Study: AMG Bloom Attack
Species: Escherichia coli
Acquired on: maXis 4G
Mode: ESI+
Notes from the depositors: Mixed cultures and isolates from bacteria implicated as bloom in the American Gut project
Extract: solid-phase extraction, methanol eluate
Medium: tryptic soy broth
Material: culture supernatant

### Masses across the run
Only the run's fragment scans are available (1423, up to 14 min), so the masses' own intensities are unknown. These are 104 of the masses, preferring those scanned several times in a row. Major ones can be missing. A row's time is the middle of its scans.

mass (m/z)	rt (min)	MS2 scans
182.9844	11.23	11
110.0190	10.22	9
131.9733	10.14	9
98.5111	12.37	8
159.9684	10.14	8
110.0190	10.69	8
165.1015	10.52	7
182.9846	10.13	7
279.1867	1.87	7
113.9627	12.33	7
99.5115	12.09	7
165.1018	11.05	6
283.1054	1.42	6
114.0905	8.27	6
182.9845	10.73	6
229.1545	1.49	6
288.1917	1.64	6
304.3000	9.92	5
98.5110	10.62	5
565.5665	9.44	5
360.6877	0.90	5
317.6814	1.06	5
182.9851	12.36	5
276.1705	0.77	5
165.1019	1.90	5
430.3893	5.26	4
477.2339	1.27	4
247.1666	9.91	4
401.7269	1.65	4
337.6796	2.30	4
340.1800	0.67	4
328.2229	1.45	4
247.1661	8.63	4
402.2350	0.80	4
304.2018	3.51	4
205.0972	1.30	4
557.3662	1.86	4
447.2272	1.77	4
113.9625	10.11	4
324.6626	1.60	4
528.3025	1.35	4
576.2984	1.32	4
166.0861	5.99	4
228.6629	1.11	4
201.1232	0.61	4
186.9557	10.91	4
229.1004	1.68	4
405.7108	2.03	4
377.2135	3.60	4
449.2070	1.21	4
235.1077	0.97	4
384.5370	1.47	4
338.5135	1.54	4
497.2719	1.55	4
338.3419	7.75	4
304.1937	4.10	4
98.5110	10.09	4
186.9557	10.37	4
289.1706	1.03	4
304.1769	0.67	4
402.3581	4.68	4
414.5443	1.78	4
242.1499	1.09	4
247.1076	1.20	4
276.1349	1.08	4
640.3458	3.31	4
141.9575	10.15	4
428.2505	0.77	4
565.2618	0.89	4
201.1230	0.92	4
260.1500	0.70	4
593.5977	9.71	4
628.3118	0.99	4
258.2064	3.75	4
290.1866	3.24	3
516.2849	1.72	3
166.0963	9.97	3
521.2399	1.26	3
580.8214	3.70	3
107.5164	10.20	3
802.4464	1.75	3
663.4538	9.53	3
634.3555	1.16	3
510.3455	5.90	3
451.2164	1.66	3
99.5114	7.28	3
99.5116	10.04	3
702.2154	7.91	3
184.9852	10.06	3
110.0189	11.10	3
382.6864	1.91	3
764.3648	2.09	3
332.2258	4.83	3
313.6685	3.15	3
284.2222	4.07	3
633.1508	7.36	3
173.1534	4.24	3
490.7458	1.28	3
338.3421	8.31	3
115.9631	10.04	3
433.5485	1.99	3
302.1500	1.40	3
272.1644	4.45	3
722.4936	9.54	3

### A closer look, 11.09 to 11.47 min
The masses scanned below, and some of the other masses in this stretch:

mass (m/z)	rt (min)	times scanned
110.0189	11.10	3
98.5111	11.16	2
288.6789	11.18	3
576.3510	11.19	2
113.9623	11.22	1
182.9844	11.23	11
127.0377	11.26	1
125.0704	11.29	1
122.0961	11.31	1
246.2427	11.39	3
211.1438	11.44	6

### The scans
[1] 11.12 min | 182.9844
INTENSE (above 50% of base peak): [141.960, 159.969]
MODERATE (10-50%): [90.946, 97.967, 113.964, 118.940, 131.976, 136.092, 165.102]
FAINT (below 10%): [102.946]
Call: Likely inorganic or metal-containing ion. A better scan would help confirm this. Estimated probability 0.78.

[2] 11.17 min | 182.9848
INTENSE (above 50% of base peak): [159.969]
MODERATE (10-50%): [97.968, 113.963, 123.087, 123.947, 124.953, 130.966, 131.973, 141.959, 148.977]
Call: Likely inorganic or metal-containing ion. A better scan would help confirm this. Estimated probability 0.78.

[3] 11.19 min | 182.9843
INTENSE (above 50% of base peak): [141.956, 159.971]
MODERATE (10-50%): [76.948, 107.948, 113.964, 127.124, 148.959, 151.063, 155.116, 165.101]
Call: Likely inorganic or metal-containing ion. A better scan would help confirm this. Estimated probability 0.78.

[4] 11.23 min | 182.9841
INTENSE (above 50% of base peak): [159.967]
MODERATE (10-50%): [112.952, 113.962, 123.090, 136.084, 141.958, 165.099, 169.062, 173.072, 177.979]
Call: Likely inorganic or metal-containing ion. A better scan would help confirm this. Estimated probability 0.78.

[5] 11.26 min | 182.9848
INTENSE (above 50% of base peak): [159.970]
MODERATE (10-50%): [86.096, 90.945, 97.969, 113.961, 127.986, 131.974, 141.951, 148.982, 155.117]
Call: Likely inorganic or metal-containing ion. A better scan would help confirm this. Estimated probability 0.78.

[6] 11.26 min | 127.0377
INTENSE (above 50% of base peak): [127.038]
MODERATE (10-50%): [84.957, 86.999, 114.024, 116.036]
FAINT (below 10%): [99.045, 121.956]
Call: Tentative composition C6H7O3+. A better scan would help confirm this.

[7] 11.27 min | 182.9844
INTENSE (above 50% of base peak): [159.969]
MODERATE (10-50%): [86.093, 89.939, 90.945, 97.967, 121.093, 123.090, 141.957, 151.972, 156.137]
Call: Likely inorganic or metal-containing ion. A better scan would help confirm this. Estimated probability 0.78.

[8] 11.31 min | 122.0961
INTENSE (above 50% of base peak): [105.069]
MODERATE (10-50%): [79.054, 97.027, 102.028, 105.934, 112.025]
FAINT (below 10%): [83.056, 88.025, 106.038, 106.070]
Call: Ion formula C8H12N+; adduct and structure open. Estimated probability 1.00.
Peak formulas, by exact mass:
  79.054 C6H7+
  105.069 C8H9+

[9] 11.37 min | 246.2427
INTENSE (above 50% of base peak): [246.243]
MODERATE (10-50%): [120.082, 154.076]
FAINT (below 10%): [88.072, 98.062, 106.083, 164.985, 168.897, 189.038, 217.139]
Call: Tentative composition C14H32NO2+. A better scan would help confirm this.

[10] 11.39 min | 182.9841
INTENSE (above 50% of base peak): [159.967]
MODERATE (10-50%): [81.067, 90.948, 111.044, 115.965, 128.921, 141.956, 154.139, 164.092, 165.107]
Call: Likely inorganic or metal-containing ion. A better scan would help confirm this. Estimated probability 0.78.

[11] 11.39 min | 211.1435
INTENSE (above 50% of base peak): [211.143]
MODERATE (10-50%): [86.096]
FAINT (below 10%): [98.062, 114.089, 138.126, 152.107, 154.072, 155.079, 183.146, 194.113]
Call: [M+H]+ of C11H18N2O2; a weak lead is Cyclo(proline-leucine), CC(C)CC1NC(=O)C2CCCN2C1=O or something close to it. Estimated probability 0.57. Likely class: Carboxylic acids and derivatives.
Peak formulas, by exact mass:
  86.096 C5H12N+
  114.089 C6H12NO+
  138.126 C9H16N+
  152.107 C9H14NO+
  183.146 C10H19N2O+
  211.143 C11H19N2O2+ precursor

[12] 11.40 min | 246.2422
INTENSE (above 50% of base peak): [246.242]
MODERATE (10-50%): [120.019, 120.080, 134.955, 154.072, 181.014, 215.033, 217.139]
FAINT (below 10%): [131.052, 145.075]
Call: Ion formula C14H32NO2+; adduct and structure open. A better scan would help confirm this.

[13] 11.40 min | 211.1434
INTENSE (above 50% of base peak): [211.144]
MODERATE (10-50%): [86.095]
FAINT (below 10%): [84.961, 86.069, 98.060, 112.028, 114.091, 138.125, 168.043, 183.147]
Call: [M+H]+ of C11H18N2O2; a weak lead is Cyclo(proline-leucine), CC(C)CC1NC(=O)C2CCCN2C1=O or something close to it. Estimated probability 0.55. Likely class: Carboxylic acids and derivatives.
Possible structures for C11H18N2O2 [M+H]+ (probability):
  Cyclo(proline-leucine), CC(C)CC1NC(=O)C2CCCN2C1=O, p=0.34
  CCCCC1NC(=O)C2CCCN2C1=O, p=0.08
  other, p=0.58
Peak formulas, by exact mass:
  86.095 C5H12N+
  98.060 C5H8NO+
  114.091 C6H12NO+
  138.125 C9H16N+
  183.147 C10H19N2O+
  211.144 C11H19N2O2+ precursor

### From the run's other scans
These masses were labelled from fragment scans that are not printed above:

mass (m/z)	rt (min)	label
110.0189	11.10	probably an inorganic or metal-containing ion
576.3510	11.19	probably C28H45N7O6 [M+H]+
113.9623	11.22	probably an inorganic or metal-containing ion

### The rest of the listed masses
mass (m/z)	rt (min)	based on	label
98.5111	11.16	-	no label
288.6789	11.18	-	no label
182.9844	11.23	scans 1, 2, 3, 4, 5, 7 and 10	probably an inorganic or metal-containing ion
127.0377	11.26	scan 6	tentatively C6H7O3+
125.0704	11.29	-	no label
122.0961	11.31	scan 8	C8H12N+
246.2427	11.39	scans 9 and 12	tentatively C14H32NO2+
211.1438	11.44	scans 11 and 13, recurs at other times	tentatively Cyclo(proline-leucine) or an isomer, C11H18N2O2 [M+H]+ (perhaps background, or a peak's tail)